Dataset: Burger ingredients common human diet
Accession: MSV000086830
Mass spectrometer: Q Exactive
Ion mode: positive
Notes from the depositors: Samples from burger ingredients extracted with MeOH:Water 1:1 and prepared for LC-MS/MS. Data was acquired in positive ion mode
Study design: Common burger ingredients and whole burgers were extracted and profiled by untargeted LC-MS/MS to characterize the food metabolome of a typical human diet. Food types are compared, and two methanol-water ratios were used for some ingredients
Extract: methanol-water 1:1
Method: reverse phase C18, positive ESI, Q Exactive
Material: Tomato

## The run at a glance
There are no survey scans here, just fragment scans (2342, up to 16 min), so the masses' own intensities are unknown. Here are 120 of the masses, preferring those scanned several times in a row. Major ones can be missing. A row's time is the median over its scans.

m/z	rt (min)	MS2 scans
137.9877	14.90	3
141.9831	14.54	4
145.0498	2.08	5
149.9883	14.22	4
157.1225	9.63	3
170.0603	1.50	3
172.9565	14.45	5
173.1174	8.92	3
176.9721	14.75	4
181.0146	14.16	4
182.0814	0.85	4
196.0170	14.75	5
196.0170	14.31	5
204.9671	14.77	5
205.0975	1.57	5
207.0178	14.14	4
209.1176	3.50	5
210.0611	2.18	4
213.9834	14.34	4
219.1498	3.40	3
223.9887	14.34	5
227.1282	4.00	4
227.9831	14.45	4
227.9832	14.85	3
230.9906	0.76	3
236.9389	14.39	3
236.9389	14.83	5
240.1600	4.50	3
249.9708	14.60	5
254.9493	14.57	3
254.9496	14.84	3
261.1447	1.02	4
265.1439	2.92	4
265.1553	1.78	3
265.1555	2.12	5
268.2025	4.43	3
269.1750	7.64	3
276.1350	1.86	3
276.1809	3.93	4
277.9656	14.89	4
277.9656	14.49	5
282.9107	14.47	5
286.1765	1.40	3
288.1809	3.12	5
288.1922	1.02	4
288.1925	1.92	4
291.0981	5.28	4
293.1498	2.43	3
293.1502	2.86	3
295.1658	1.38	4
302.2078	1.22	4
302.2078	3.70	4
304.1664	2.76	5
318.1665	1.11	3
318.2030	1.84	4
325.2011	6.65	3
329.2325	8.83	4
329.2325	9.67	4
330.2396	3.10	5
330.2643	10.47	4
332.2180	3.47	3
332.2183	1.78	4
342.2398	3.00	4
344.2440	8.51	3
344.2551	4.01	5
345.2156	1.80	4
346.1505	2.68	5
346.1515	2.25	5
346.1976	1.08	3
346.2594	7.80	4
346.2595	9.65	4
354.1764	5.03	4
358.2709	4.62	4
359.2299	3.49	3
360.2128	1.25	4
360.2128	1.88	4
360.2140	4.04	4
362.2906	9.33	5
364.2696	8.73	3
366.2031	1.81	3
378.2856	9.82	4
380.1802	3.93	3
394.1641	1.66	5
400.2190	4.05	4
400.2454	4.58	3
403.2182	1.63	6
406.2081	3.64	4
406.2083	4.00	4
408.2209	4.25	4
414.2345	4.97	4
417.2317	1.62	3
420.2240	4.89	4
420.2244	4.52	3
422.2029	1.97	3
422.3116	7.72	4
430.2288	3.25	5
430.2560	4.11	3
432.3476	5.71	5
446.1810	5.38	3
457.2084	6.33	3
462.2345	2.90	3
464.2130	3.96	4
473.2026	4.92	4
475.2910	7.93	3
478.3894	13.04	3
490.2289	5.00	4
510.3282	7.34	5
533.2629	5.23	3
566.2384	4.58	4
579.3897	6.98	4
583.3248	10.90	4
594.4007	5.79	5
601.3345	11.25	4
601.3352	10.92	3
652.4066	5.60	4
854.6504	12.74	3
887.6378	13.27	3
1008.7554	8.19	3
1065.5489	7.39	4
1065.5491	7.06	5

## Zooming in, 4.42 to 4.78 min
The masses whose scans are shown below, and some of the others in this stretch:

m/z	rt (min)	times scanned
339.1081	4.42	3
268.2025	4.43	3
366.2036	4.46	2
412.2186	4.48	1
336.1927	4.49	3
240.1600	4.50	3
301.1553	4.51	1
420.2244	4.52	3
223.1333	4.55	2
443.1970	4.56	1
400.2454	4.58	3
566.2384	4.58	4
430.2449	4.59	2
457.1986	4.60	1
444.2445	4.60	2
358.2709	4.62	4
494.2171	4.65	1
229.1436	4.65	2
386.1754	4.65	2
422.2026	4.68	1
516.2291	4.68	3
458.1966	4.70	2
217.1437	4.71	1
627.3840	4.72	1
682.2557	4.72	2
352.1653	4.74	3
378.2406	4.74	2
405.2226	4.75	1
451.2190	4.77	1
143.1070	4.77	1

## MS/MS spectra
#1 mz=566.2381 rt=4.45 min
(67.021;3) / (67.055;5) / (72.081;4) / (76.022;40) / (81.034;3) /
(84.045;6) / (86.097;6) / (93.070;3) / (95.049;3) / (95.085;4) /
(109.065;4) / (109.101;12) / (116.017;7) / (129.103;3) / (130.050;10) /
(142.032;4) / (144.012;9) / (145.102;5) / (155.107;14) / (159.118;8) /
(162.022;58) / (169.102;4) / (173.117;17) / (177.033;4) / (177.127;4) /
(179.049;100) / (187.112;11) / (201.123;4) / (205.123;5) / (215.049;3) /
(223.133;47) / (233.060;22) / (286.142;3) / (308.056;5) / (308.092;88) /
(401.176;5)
Ion formula probably C23H40N3O11S+.
Annotated peaks: 67.055 C5H7+ | 76.022 C2H6NS+ | 84.045 C4H6NO+ | 86.097 C5H12N+ | 95.085 C7H11+ | 109.065 C7H9O+ | 109.101 C8H13+ | 116.017 C4H6NOS+ | 130.050 C5H8NO3+ | 144.012 C5H6NO2S+ | 145.102 C11H13+ | 155.107 C9H15O2+ | 159.118 C12H15+ | 162.022 C5H8NO3S+ | 169.102 C13H13+ | 173.117 C9H17O3+ | 177.127 C12H17O+ | 187.112 C13H15O+ | 201.123 C9H17N2O3+ | 205.123 C13H17O2+ | 223.133 C13H19O3+ | 308.056 C17H10NO5+

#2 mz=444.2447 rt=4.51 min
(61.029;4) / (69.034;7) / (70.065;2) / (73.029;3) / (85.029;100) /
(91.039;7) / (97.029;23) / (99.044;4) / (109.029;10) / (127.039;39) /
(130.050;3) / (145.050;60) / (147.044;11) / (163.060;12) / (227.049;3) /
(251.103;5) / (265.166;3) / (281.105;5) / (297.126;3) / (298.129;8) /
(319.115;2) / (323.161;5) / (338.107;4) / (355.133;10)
Ion C18H38NO11+, likely [M+NH4]+ of C18H34O11; structure open. Class: Fatty Acyls.
Possible structures for C18H34O11 [M+NH4]+ (probability): 25% CCCCCCOC1OC(CO)C(OC2OC(CO)C(O)C(O)C2O)C(O)C1O | 4% CCCCCCOC1OC(COC2OC(CO)C(O)C(O)C2O)C(O)C(O)C1O | 71% not listed
Annotated peaks: 61.029 C2H5O2+ | 69.034 C4H5O+ | 85.029 C4H5O2+ | 91.039 C3H7O3+ | 97.029 C5H5O2+ | 99.044 C5H7O2+ | 109.029 C6H5O2+ | 127.039 C6H7O3+ | 145.050 C6H9O4+ | 147.044 C9H7O2+ | 163.060 C6H11O5+

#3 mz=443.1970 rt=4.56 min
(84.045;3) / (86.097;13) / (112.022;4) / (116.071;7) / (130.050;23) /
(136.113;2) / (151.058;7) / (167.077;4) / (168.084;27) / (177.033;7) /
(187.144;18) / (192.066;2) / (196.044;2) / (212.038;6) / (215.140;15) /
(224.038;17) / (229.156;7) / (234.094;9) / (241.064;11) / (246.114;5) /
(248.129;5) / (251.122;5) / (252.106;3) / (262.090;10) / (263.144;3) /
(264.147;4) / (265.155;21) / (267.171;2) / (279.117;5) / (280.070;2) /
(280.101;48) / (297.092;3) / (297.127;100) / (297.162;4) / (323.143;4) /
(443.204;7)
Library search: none. Candidate ion formulas, none certain: C19H31N4O6S+, score 0.18. Fragments with one fitting formula: 130.050 C5H8NO3+, 116.071 C5H10NO2+, 86.097 C5H12N+.

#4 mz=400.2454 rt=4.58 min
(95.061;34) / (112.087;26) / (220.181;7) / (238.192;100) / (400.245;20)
Ion C19H34N3O6+, likely [M+H]+ of C19H33N3O6; structure open.
Possible structures for C19H33N3O6 [M+H]+ (probability): 18% CCCCCCCC(=O)NCCc1cncn1C1OC(CO)C(O)C(O)C1O (in silico) | 82% not listed
Annotated peaks: 95.061 C5H7N2+ | 112.087 C5H10N3+ | 220.181 C13H22N3+ | 238.192 C13H24N3O+ | 400.245 C19H34N3O6+ precursor

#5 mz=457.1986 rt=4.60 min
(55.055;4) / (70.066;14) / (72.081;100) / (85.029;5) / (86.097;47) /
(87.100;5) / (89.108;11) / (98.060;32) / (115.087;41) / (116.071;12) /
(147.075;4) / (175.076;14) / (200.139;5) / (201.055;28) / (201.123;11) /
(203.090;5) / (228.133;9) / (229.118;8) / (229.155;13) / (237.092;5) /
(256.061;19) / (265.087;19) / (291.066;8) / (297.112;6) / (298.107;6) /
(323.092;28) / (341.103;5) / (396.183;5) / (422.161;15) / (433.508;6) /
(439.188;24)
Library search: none. Candidate ion formulas, none certain: C25H25N6O3+, score 0.56; C24H29N2O7+, score 0.25. The first would be C25H24N6O3 as [M+H]+. Assuming C25H25N6O3+: peaks explained: 439.188 C25H23N6O2+, 422.161 C25H20N5O2+, 396.183 C24H22N5O+, 341.103 C20H13N4O2+, 323.092 C20H11N4O+, 265.087 C17H13O3+, 237.092 C16H13O2+, 201.123 C9H17N2O3+, 201.055 C12H9O3+, 175.076 C11H11O2+, 116.071 C5H10NO2+, 115.087 C5H11N2O+, 98.060 C5H8NO+, 89.108 C4H13N2+, 86.097 C5H12N+, 85.029 C4H5O2+, 72.081 C4H10N+, 70.066 C4H8N+, 55.055 C4H7+. Losses from the precursor: H2O to 439.188, H2O + NH3 to 422.161.

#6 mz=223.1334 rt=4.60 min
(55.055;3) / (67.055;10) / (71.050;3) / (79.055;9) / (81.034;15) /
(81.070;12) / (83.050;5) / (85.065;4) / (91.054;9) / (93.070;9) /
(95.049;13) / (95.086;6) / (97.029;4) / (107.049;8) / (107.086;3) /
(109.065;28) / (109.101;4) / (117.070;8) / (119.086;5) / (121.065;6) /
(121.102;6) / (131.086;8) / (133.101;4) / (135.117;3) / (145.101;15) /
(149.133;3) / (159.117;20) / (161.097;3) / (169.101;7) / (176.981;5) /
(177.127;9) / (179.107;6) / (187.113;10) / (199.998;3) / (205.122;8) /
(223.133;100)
Level 3: related to the [M+H]+ ion of Rupestonic acid, C=C(C(=O)O)C1CCC(C)C2CC(=O)C(C)=C2C1, with -C2H2 (-26.0157 Da). Ion C13H19O3+, neutral C13H18O3. The scaffold is a hypothesis.
Annotated peaks: 55.055 C4H7+ | 67.055 C5H7+ | 71.050 C4H7O+ | 79.055 C6H7+ | 81.070 C6H9+ | 83.050 C5H7O+ | 85.065 C5H9O+ | 91.054 C7H7+ | 93.070 C7H9+ | 95.049 C6H7O+ | 95.086 C7H11+ | 97.029 C5H5O2+ | 107.086 C8H11+ | 109.065 C7H9O+ | 117.070 C9H9+ | 119.086 C9H11+ | 121.065 C8H9O+ | 121.102 C9H13+ | 131.086 C10H11+ (loss of C3H8O3) | 133.101 C10H13+ (loss of C3H6O3) | 135.117 C10H15+ (loss of C3H4O3) | 145.101 C11H13+ (loss of C2H6O3) | 149.133 C11H17+ (loss of C2H2O3) | 159.117 C12H15+ (loss of CH2O2 + H2O) | 161.097 C11H13O+ (loss of C2H6O2) | 169.101 C13H13+ (loss of 3 H2O) | 177.127 C12H17O+ (loss of CH2O2) | 187.113 C13H15O+ (loss of 2 H2O) | 205.122 C13H17O2+ (loss of H2O) | 223.133 C13H19O3+ precursor

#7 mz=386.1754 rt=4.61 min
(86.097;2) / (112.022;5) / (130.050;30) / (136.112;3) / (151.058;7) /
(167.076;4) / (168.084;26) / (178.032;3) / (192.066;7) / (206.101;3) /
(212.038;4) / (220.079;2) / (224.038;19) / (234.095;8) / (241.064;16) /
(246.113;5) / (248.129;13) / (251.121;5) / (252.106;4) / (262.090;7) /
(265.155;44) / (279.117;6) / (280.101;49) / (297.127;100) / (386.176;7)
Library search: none. Candidate ion formulas, none certain: C17H28N3O5S+, score 0.11. Fragments with one fitting formula: 130.050 C5H8NO3+.

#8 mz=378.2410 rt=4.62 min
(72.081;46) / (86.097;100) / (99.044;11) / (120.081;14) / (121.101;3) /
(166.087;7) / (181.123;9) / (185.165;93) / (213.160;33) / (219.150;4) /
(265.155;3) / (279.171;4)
Ion C20H32N3O4+, likely [M+H]+ of C20H31N3O4; structure open. Class: Polypeptides.
Possible structures for C20H31N3O4 [M+H]+ (probability): 44% Ile-Val-Phe, CCC(C)C(N)C(=O)NC(C(=O)NC(Cc1ccccc1)C(=O)O)C(C)C | 4% Leu-Val-Phe, CC(C)CC(N)C(=O)NC(C(=O)NC(Cc1ccccc1)C(=O)O)C(C)C | 3% Val-Ile-Phe, CCC(C)C(NC(=O)C(N)C(C)C)C(=O)NC(Cc1ccccc1)C(=O)O | 49% not listed
Annotated peaks: 72.081 C4H10N+ | 86.097 C5H12N+ | 99.044 C5H7O2+ | 120.081 C8H10N+ | 166.087 C9H12NO2+ | 181.123 C11H17O2+ | 185.165 C10H21N2O+ | 213.160 C11H21N2O2+ | 219.150 C13H19N2O+ | 279.171 C15H23N2O3+ (loss of C5H9NO)

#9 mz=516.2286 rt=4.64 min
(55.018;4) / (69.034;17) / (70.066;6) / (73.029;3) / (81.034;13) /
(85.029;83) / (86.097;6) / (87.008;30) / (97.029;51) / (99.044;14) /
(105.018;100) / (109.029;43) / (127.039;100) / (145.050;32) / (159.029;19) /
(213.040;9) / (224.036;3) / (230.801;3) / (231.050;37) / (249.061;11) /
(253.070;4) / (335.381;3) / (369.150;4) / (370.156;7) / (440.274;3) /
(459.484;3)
Ion C20H38NO14+, likely [M+NH4]+ of C20H34O14; structure open.
Annotated peaks: 69.034 C4H5O+ | 81.034 C5H5O+ | 85.029 C4H5O2+ | 87.008 C3H3O3+ | 97.029 C5H5O2+ | 99.044 C5H7O2+ | 105.018 C3H5O4+ | 109.029 C6H5O2+ | 127.039 C6H7O3+ | 145.050 C6H9O4+ | 159.029 C6H7O5+ | 213.040 C9H9O6+ | 231.050 C9H11O7+ | 249.061 C9H13O8+

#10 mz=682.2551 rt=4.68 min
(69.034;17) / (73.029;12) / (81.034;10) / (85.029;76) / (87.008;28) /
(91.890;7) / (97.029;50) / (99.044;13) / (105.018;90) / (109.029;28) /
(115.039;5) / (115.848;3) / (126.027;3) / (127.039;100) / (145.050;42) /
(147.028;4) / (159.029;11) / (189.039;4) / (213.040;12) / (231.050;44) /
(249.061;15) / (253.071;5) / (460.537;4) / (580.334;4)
Ion C28H44NO18+, likely [M+NH4]+ of C28H40O18; structure open.
Annotated peaks: 69.034 C4H5O+ | 73.029 C3H5O2+ | 81.034 C5H5O+ | 85.029 C4H5O2+ | 87.008 C3H3O3+ | 97.029 C5H5O2+ | 99.044 C5H7O2+ | 105.018 C3H5O4+ | 109.029 C6H5O2+ | 115.039 C5H7O3+ | 127.039 C6H7O3+ | 145.050 C6H9O4+ | 159.029 C6H7O5+ | 189.039 C7H9O6+ | 213.040 C9H9O6+ | 231.050 C9H11O7+ | 249.061 C9H13O8+ | 253.071 C12H13O6+

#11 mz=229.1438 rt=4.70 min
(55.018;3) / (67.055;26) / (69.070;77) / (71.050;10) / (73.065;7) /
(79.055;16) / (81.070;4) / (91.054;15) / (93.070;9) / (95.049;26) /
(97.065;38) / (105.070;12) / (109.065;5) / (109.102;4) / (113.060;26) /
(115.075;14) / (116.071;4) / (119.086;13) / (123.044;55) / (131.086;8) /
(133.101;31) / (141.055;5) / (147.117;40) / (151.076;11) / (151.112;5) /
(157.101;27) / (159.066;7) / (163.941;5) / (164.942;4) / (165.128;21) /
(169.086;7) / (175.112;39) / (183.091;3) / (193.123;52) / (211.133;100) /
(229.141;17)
The ion is C12H21O4+.
Annotated peaks: 67.055 C5H7+ | 69.070 C5H9+ | 71.050 C4H7O+ | 73.065 C4H9O+ | 79.055 C6H7+ | 91.054 C7H7+ | 93.070 C7H9+ | 95.049 C6H7O+ | 97.065 C6H9O+ | 105.070 C8H9+ | 109.065 C7H9O+ | 109.102 C8H13+ | 113.060 C6H9O2+ | 115.075 C6H11O2+ | 119.086 C9H11+ | 123.044 C7H7O2+ | 131.086 C10H11+ | 133.101 C10H13+ | 141.055 C7H9O3+ (loss of C5H12O) | 147.117 C11H15+ | 151.076 C9H11O2+ | 151.112 C10H15O+ (loss of C2H6O3) | 157.101 C12H13+ | 159.066 C7H11O4+ (loss of C5H10) | 165.128 C11H17O+ (loss of CH2O2 + H2O) | 169.086 C9H13O3+ (loss of C3H8O) | 175.112 C12H15O+ (loss of 3 H2O) | 193.123 C12H17O2+ (loss of 2 H2O) | 211.133 C12H19O3+ (loss of H2O) | 229.141 C12H21O4+ precursor

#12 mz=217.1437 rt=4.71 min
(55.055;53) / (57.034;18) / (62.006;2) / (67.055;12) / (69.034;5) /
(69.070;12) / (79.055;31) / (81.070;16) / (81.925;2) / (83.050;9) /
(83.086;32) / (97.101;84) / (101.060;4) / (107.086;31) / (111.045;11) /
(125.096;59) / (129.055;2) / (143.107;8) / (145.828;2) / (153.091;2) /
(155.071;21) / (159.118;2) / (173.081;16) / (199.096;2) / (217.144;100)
A weak lead: MG 8:0;O, C11H22O5, [M+H-H2O]+.
Annotated peaks: 55.055 C4H7+ | 57.034 C3H5O+ | 67.055 C5H7+ | 69.034 C4H5O+ | 69.070 C5H9+ | 79.055 C6H7+ | 81.070 C6H9+ | 83.050 C5H7O+ | 83.086 C6H11+ | 97.101 C7H13+ | 101.060 C5H9O2+ | 107.086 C8H11+ | 111.045 C6H7O2+ | 125.096 C8H13O+ (loss of C3H8O3) | 143.107 C8H15O2+ (loss of C3H6O2) | 155.071 C8H11O3+ | 173.081 C8H13O4+ (loss of C3H8) | 217.144 C11H21O4+ precursor

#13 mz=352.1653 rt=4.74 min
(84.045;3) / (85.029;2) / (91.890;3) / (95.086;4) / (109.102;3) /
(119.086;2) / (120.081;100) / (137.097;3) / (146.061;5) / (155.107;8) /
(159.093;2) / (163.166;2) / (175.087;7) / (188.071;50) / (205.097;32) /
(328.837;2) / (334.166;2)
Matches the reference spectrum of H-phe-trp-oh. Formula C20H21N3O3, ion [M+H]+, structure NC(Cc1ccccc1)C(=O)NC(Cc1c[nH]c2ccccc12)C(=O)O. (Carboxylic acids and derivatives).
Annotated peaks: 120.081 C8H10N+ phenylalanine immonium | 146.061 C9H8NO+ | 159.093 C10H11N2+ tryptophan immonium | 175.087 C10H11N2O+ | 188.071 C11H10NO2+ | 205.097 C11H13N2O2+

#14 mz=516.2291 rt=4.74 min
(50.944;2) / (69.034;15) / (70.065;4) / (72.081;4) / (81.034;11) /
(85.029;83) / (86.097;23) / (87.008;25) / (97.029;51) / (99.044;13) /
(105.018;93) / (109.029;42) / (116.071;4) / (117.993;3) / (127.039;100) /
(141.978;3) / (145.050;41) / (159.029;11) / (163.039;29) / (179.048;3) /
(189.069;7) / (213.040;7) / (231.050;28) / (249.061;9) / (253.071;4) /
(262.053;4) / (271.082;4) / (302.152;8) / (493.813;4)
The ion is C20H38NO14+.
Annotated peaks: 69.034 C4H5O+ | 81.034 C5H5O+ | 85.029 C4H5O2+ | 87.008 C3H3O3+ | 97.029 C5H5O2+ | 99.044 C5H7O2+ | 105.018 C3H5O4+ | 109.029 C6H5O2+ | 127.039 C6H7O3+ | 145.050 C6H9O4+ | 159.029 C6H7O5+ | 163.039 C9H7O3+ | 189.069 C15H9+ | 213.040 C9H9O6+ | 231.050 C9H11O7+ | 249.061 C9H13O8+ | 271.082 C12H15O7+

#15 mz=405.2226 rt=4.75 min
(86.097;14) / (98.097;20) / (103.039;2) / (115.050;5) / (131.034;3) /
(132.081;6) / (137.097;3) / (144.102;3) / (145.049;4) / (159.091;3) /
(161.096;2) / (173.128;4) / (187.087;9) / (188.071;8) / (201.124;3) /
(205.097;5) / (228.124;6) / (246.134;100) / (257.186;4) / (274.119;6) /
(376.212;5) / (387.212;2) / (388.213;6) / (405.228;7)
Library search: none. Candidate ion formulas, none certain: C18H33N2O8+, score 0.30. Fragments with one fitting formula: 132.081 C9H10N+, 115.050 C4H7N2O2+, 98.097 C6H12N+, 86.097 C5H12N+.

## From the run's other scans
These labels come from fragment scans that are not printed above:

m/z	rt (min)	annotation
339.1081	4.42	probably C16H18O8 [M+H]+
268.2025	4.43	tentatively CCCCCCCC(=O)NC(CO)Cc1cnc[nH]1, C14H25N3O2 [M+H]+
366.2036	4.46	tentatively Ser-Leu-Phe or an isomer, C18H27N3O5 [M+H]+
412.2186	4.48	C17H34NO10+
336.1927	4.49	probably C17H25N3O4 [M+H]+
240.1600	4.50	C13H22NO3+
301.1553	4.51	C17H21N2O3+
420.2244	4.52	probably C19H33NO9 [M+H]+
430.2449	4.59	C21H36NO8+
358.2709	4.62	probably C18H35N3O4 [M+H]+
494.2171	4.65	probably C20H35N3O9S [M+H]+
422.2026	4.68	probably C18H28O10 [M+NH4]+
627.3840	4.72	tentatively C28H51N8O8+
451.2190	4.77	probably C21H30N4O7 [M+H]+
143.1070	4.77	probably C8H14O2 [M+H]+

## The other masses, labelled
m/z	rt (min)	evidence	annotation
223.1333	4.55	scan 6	probably C13H18O3 [M+H]+
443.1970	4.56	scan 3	not assigned
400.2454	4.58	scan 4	probably C19H33N3O6 [M+H]+
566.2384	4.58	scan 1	tentatively C23H40N3O11S+
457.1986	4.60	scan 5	not assigned
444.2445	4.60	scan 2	probably C18H34O11 [M+NH4]+
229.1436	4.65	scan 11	C12H21O4+
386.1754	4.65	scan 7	not assigned
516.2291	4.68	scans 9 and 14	probably C20H34O14 [M+NH4]+
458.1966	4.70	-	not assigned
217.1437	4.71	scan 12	tentatively MG 8:0;O, C11H22O5 [M+H-H2O]+
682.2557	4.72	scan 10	probably C28H40O18 [M+NH4]+
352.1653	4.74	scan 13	putatively H-phe-trp-oh, C20H21N3O3 [M+H]+
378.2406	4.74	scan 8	probably C20H31N3O4 [M+H]+
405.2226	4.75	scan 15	not assigned